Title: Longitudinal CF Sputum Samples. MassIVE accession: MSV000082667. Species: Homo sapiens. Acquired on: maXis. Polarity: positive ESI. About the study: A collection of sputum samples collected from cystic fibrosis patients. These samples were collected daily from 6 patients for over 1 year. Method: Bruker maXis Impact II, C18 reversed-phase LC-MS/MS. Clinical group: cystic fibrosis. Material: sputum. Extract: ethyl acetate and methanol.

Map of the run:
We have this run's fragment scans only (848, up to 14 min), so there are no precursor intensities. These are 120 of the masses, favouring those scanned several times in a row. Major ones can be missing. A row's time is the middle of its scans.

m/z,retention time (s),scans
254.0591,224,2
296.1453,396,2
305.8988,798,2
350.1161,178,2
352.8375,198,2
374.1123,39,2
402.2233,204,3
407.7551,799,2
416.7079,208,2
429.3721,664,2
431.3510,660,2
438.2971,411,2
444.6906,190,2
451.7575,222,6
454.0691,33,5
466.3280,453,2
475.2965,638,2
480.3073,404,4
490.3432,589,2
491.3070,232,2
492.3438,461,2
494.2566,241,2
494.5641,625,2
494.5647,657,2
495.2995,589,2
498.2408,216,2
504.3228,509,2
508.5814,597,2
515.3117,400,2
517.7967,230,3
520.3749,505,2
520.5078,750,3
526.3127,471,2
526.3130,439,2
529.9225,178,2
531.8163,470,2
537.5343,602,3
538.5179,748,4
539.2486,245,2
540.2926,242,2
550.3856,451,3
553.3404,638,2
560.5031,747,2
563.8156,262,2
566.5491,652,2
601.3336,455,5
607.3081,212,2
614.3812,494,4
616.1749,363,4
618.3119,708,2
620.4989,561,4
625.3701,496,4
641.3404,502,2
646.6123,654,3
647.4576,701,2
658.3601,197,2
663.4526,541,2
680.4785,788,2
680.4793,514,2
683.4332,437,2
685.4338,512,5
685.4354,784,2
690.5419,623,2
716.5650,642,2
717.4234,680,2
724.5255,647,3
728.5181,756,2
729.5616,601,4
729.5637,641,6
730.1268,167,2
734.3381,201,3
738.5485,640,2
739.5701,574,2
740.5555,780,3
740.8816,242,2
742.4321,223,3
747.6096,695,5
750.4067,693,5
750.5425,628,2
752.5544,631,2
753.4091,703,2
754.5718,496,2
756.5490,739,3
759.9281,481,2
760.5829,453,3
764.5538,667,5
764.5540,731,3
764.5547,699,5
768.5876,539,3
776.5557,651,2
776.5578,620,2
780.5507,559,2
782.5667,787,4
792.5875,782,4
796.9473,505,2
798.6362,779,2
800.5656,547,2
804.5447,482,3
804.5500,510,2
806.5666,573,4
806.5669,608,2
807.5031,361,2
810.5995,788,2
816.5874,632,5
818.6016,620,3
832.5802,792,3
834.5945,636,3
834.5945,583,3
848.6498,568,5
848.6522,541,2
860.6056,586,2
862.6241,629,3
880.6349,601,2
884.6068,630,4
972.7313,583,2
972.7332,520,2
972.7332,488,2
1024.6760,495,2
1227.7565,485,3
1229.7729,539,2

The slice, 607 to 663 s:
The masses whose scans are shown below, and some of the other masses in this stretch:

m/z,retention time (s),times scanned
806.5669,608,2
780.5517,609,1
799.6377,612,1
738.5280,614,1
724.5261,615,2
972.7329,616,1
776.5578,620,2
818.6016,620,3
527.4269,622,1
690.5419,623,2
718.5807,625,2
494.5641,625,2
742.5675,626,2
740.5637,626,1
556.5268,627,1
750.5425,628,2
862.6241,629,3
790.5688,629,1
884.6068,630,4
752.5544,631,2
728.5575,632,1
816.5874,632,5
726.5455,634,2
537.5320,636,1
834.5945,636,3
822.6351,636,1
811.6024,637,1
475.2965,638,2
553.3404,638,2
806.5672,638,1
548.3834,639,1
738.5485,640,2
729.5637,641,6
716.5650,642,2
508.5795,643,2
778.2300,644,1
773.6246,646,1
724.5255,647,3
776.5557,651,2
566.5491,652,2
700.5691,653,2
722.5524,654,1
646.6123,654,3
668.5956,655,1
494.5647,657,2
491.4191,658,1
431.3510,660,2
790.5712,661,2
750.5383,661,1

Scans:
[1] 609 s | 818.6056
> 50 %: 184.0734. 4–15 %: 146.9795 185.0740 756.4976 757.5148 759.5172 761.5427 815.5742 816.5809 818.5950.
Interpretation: Tentatively the lipid PC O-40:7 (C48H84NO7P, [M+H]+). Estimated probability 0.58.
Annotated peaks:
761.5427: C45H78O7P+ (C3H7N lost)
818.5950: C48H85NO7P+ (precursor)

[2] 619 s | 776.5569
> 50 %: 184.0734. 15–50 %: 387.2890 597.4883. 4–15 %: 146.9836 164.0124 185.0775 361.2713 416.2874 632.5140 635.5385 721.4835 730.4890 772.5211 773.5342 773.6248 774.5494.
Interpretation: Ion formula probably C45H79NO7P+. A better scan would help confirm this. Estimated probability 0.73.
Annotated peaks:
146.9836: C4H4O4P+
361.2713: C23H37O3+
387.2890: C25H39O3+
416.2874: C22H43NO4P+
632.5140: C39H71NO3P+
635.5385: C43H71O3+

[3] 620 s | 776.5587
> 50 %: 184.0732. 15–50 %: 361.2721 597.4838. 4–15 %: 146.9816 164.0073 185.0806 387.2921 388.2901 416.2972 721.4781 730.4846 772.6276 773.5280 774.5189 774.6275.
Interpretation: Ion formula probably C45H79NO7P+. Estimated probability 0.75. Likely class: Glycerophospholipids.
Annotated peaks:
185.0806: C9H13O4+
361.2721: C23H37O3+

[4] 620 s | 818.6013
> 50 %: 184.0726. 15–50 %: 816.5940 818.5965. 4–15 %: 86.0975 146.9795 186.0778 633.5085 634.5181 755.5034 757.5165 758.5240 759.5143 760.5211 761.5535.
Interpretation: Tentatively the lipid PC O-40:7 (C48H84NO7P, [M+H]+). A better scan would help confirm this. Estimated probability 0.50.
Annotated peaks:
86.0975: C5H12N+
760.5211: C44H75NO7P+ (C4H10 lost)
818.5965: C48H85NO7P+ (precursor)

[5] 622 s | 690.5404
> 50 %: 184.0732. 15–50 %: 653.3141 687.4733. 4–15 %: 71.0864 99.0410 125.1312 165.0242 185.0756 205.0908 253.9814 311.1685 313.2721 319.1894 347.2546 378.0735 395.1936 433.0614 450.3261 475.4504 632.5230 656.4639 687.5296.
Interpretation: Level 3: PC O-30:1 | C38H76NO7P | [M+H]+. Only the total of carbons and double bonds is known.
Annotated peaks:
71.0864: C5H11+
125.1312: C9H17+
313.2721: C19H37O3+
319.1894: C19H27O4+
347.2546: C22H35O3+
475.4504: C32H59O2+

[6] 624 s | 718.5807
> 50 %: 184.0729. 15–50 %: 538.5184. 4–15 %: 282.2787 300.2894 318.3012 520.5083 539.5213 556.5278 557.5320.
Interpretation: Mass differences fit C6H10O5 to 556.5278, C6H12O6 to 538.5184.

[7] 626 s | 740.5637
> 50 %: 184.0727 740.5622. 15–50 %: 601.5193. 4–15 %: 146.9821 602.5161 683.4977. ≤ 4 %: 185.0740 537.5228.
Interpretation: Probably PC O-34:4, C42H78NO7P, as [M+H]+. A better scan would help confirm this. Estimated probability 0.71.
Annotated peaks:
537.5228: C35H69O3+
601.5193: C39H69O4+
602.5161: C38H68NO4+
683.4977: C39H72O7P+ (C3H7N lost)
740.5622: C42H79NO7P+ (precursor)

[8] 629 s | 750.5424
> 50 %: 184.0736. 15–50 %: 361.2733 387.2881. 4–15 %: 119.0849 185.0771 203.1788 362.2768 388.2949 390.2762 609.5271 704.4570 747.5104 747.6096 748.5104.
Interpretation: Ion formula C43H77NO7P+; adduct and structure open. Estimated probability 0.96. Likely class: Glycerophospholipids.
Annotated peaks:
119.0849: C9H11+
203.1788: C15H23+
361.2733: C23H37O3+
387.2881: C25H39O3+
388.2949: C21H43NO3P+
609.5271: C41H69O3+

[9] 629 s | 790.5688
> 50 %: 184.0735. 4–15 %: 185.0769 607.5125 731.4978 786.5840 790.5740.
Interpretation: Ion formula probably C44H82NNaO7P+. Estimated probability 0.74. Likely class: Glycerophospholipids.
Annotated peaks:
731.4978: C41H73NaO7P+ (C3H9N lost)
790.5740: C44H82NNaO7P+ (precursor)

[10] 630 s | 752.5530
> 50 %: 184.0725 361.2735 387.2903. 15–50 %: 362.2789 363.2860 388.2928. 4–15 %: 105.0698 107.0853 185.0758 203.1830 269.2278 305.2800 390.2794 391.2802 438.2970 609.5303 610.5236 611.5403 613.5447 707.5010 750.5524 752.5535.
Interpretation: Ion formula C43H79NO7P+; adduct and structure open. Estimated probability 0.93. Likely class: Glycerophospholipids.
Annotated peaks:
105.0698: C8H9+
107.0853: C8H11+
269.2278: C20H29+
361.2735: C23H37O3+
363.2860: C23H39O3+
387.2903: C25H39O3+
390.2794: C27H36NO+
391.2802: C24H39O4+
438.2970: C21H45NO6P+
611.5403: C41H71O3+
707.5010: C41H72O7P+ (C2H7N lost)
752.5535: C43H79NO7P+ (precursor)

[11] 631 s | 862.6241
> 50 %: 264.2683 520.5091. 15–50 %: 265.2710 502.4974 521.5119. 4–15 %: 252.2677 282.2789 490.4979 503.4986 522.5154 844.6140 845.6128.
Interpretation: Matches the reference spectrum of Hex2Cer 18:1;O2/16:0: C46H87NO13, ion [M+H]+. Class: dihexosylceramide.
Annotated peaks:
252.2677: C17H34N+
264.2683: C18H34N+
282.2789: C18H36NO+
490.4979: C33H64NO+
502.4974: C34H64NO+
520.5091: C34H66NO2+
844.6140: C46H86NO12+ (H2O lost)

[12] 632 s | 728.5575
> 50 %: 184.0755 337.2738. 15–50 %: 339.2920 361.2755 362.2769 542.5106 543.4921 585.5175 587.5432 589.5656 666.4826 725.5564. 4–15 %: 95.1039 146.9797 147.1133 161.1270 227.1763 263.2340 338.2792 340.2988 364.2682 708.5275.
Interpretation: Ion formula probably C41H79NO7P+. Estimated probability 0.75. Likely class: Glycerophospholipids.
Annotated peaks:
263.2340: C18H31O+
337.2738: C21H37O3+
340.2988: C24H38N+
542.5106: C33H68NO4+
587.5432: C39H71O3+
666.4826: C38H69NO6P+

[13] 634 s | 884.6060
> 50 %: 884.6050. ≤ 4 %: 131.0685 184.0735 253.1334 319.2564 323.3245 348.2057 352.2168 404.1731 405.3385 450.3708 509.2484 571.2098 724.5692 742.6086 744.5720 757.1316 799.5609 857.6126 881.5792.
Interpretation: Comes out with scan 11, and the two masses fit one molecule, C46H87NO13, as [M+H]+ there and [M+Na]+ here. Going by this scan only: Ion formula probably C52H87NO8P+. A better scan would help confirm this. Estimated probability 0.63.
Annotated peaks:
131.0685: C6H11O3+
799.5609: C48H80O7P+ (C4H7NO lost)
884.6050: C52H87NO8P+ (precursor)

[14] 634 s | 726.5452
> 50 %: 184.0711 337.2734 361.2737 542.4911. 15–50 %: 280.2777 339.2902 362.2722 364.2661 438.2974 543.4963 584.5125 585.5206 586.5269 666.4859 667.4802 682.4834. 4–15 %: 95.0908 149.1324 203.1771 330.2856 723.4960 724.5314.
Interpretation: Ion formula probably C41H77NO7P+. Estimated probability 0.77. Likely class: Glycerophospholipids.
Annotated peaks:
149.1324: C11H17+
203.1771: C15H23+
337.2734: C21H37O3+
339.2902: C21H39O3+
361.2737: C23H37O3+
438.2974: C21H45NO6P+
542.4911: C36H64NO2+
584.5125: C35H71NO3P+
585.5206: C39H69O3+
586.5269: C35H73NO3P+
666.4859: C38H69NO6P+ (C3H8O lost)
682.4834: C38H69NO7P+ (C3H8 lost)

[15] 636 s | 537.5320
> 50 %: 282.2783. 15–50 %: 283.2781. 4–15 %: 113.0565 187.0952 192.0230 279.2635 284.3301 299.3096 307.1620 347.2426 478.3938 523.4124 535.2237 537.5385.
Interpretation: Ion C34H69N2O2+, likely [M+H]+ of C34H68N2O2; structure open. A better scan would help confirm this. Estimated probability 0.89.
Structure candidates for C34H68N2O2 [M+H]+, most likely first:
N-[2-(hexadecanoylamino)ethyl]hexadecanamide, CCCCCCCCCCCCCCCC(=O)NCCNC(=O)CCCCCCCCCCCCCCC: 0.41
other: 0.59
Annotated peaks:
282.2783: C18H36NO+
284.3301: C19H42N+
537.5385: C34H69N2O2+ (precursor)

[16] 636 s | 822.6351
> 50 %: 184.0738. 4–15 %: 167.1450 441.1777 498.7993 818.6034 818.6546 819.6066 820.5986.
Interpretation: Probably PC O-40:5, C48H88NO7P, as [M+H]+. Estimated probability 0.75.

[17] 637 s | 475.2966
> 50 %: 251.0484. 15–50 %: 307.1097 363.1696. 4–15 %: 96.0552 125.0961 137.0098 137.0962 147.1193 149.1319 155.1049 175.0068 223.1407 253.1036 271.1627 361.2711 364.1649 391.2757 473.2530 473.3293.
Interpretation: Ion C28H44O4P+, likely [M+H]+ of C28H43O4P; structure open.

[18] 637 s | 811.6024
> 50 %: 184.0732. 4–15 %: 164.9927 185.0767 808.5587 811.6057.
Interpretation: Tentatively the lipid PC 38:4 (C46H84NO8P, [M+H]+). The selected precursor is its M+1 isotope peak. Estimated probability 0.61.

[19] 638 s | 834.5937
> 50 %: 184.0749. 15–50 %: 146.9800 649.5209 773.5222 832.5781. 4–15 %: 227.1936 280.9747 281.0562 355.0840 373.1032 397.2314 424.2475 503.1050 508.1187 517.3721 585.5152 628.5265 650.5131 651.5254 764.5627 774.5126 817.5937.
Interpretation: Tentatively the lipid PC 40:6 (C48H84NO8P, [M+H]+). Estimated probability 0.58.
Annotated peaks:
281.0562: C13H14O5P+
628.5265: C40H70NO4+
764.5627: C44H79NO7P+ (C4H6O lost)

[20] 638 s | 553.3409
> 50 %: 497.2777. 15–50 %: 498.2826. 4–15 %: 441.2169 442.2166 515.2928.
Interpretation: Ion C32H51NaO4P+, likely [M+Na]+ of C32H51O4P; structure open. This ion alone may not settle the call. Estimated probability 0.79.
Annotated peaks:
441.2169: C24H35NaO4P+
497.2777: C28H43NaO4P+ (C4H8 lost)

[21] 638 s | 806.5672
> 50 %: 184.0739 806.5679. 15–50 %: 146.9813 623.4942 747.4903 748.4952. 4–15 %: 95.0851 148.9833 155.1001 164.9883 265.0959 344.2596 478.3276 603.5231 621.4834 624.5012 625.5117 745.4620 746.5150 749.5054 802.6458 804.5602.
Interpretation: Ion C46H81NO8P+, likely [M+H]+ of C46H80NO8P; structure open. Estimated probability 0.88. Likely class: Glycerophospholipids.
Annotated peaks:
95.0851: C7H11+
265.0959: C14H18O3P+
344.2596: C22H34NO2+
478.3276: C24H49NO6P+
746.5150: C43H73NO7P+ (C3H8O lost)
747.4903: C43H72O8P+ (C3H9N lost)
749.5054: C43H74O8P+ (C3H7N lost)
806.5679: C46H81NO8P+ (precursor)

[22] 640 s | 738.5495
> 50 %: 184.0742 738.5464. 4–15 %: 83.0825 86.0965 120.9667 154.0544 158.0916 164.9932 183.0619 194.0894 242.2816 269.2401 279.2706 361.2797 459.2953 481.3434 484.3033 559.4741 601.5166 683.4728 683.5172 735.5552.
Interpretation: Tentatively the lipid PC O-34:5 (C42H76NO7P, [M+H]+). A better scan would help confirm this. Estimated probability 0.68.
Annotated peaks:
86.0965: C5H12N+
120.9667: C2H2O4P+
164.9932: C4H6O5P+
242.2816: C16H36N+
481.3434: C28H50O4P+
601.5166: C39H69O4+
738.5464: C42H77NO7P+ (precursor)

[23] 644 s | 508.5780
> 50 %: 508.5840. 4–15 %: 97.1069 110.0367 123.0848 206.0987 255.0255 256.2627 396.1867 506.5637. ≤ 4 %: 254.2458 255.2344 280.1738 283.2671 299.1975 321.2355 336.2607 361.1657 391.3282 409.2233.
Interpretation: Ion formula probably C35H74N+. A better scan would help confirm this.

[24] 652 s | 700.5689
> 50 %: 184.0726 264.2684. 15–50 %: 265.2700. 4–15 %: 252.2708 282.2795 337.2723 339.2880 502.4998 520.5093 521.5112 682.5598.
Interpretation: The fragments point to hexosylceramide: HexCer 18:1;O2/16:0, C40H77NO8, [M+H]+. Double-bond positions are not determined.
Annotated peaks:
264.2684: C18H34N+
282.2795: C18H36NO+
337.2723: C21H37O3+
339.2880: C21H39O3+
502.4998: C34H64NO+
520.5093: C34H66NO2+
521.5112: C38H65+
682.5598: C40H76NO7+ (H2O lost)

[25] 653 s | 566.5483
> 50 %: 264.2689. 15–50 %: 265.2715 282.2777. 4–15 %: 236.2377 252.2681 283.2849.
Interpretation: Lipid: Cer 18:1;O2/18:0 (C36H71NO3, [M+H]+).
Annotated peaks:
236.2377: C16H30N+
252.2681: C17H34N+
264.2689: C18H34N+
282.2777: C18H36NO+

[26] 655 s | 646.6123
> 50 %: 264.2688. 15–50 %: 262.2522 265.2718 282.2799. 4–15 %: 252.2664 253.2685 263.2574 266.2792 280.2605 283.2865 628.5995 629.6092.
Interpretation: ceramide; Cer 42:3;O2; C42H79NO3; [M+H]+. Sum composition; the individual chains are not resolved.
Annotated peaks:
252.2664: C17H34N+
262.2522: C18H32N+
264.2688: C18H34N+
280.2605: C18H34NO+
282.2799: C18H36NO+
628.5995: C42H78NO2+ (H2O lost)

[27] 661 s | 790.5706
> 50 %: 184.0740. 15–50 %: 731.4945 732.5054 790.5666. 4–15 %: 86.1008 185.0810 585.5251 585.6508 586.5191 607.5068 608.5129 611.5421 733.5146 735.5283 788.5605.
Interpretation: Ion formula probably C44H82NNaO7P+. Estimated probability 0.74. Likely class: Glycerophospholipids.
Annotated peaks:
185.0810: C9H13O4+
611.5421: C41H71O3+
731.4945: C41H73NaO7P+ (C3H9N lost)
733.5146: C41H75NaO7P+ (C3H7N lost)

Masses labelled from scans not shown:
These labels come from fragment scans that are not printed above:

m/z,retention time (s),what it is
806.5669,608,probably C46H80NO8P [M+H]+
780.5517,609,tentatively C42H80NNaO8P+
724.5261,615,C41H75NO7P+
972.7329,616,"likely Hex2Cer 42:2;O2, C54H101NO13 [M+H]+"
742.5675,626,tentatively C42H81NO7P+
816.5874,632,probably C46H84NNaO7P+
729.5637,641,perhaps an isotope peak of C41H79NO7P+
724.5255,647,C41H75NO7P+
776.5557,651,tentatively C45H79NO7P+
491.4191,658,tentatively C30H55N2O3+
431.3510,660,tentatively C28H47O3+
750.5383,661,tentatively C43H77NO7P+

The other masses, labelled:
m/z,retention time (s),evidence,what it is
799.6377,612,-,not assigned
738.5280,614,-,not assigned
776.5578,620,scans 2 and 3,tentatively C45H79NO7P+
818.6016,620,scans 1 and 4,"tentatively PC O-40:7, C48H84NO7P [M+H]+"
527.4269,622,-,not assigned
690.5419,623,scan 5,"PC O-30:1, C38H76NO7P [M+H]+"
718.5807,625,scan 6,not assigned
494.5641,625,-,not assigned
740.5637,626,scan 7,"likely PC O-34:4, C42H78NO7P [M+H]+"
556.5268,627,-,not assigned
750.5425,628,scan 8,C43H77NO7P+
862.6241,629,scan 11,"putatively Hex2Cer 18:1;O2/16:0, C46H87NO13 [M+H]+"
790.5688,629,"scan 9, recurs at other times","tentatively C44H82NNaO7P+ (perhaps background, or a peak's tail)"
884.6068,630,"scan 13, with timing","tentatively C52H87NO8P+, though it may just be [M+Na]+ of the molecule that gives 862.6241 (putatively Hex2Cer 18:1;O2/16:0)"
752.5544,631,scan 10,C43H79NO7P+
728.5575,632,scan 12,tentatively C41H79NO7P+
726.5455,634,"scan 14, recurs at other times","tentatively C41H77NO7P+ (perhaps background, or a peak's tail)"
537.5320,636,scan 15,probably C34H68N2O2 [M+H]+
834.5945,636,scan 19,"tentatively PC 40:6, C48H84NO8P [M+H]+"
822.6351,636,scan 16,"likely PC O-40:5, C48H88NO7P [M+H]+"
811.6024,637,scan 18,perhaps an isotope peak of C46H85NO8P+
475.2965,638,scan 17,probably C28H43O4P [M+H]+
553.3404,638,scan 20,probably C32H51O4P [M+Na]+
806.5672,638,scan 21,probably C46H80NO8P [M+H]+
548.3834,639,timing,probably [M+NH4]+ of the molecule that gives 553.3404 (C32H51O4P)
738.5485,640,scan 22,"tentatively PC O-34:5, C42H76NO7P [M+H]+"
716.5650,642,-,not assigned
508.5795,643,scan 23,tentatively C35H74N+
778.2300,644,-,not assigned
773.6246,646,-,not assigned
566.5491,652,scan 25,"Cer 18:1;O2/18:0, C36H71NO3 [M+H]+"
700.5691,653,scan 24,"HexCer 18:1;O2/16:0, C40H77NO8 [M+H]+"
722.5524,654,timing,probably [M+Na]+ of the molecule that gives 700.5691 (HexCer 18:1;O2/16:0)
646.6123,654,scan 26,"Cer 42:3;O2, C42H79NO3 [M+H]+"
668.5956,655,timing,probably [M+Na]+ of the molecule that gives 646.6123 (Cer 42:3;O2)
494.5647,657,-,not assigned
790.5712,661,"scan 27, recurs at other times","tentatively C44H82NNaO7P+ (perhaps background, or a peak's tail)"

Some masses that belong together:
- At 638 s, 2 masses probably come from one molecule, C32H51O4P: 553.3404 [M+Na]+ and 548.3834 [M+NH4]+.
- At 653 s, 2 masses probably come from one molecule, HexCer 18:1;O2/16:0 (C40H77NO8): 700.5691 [M+H]+ and 722.5524 [M+Na]+.
- At 654 s, 2 masses probably come from one molecule, Cer 42:3;O2 (C42H79NO3): 646.6123 [M+H]+ and 668.5956 [M+Na]+.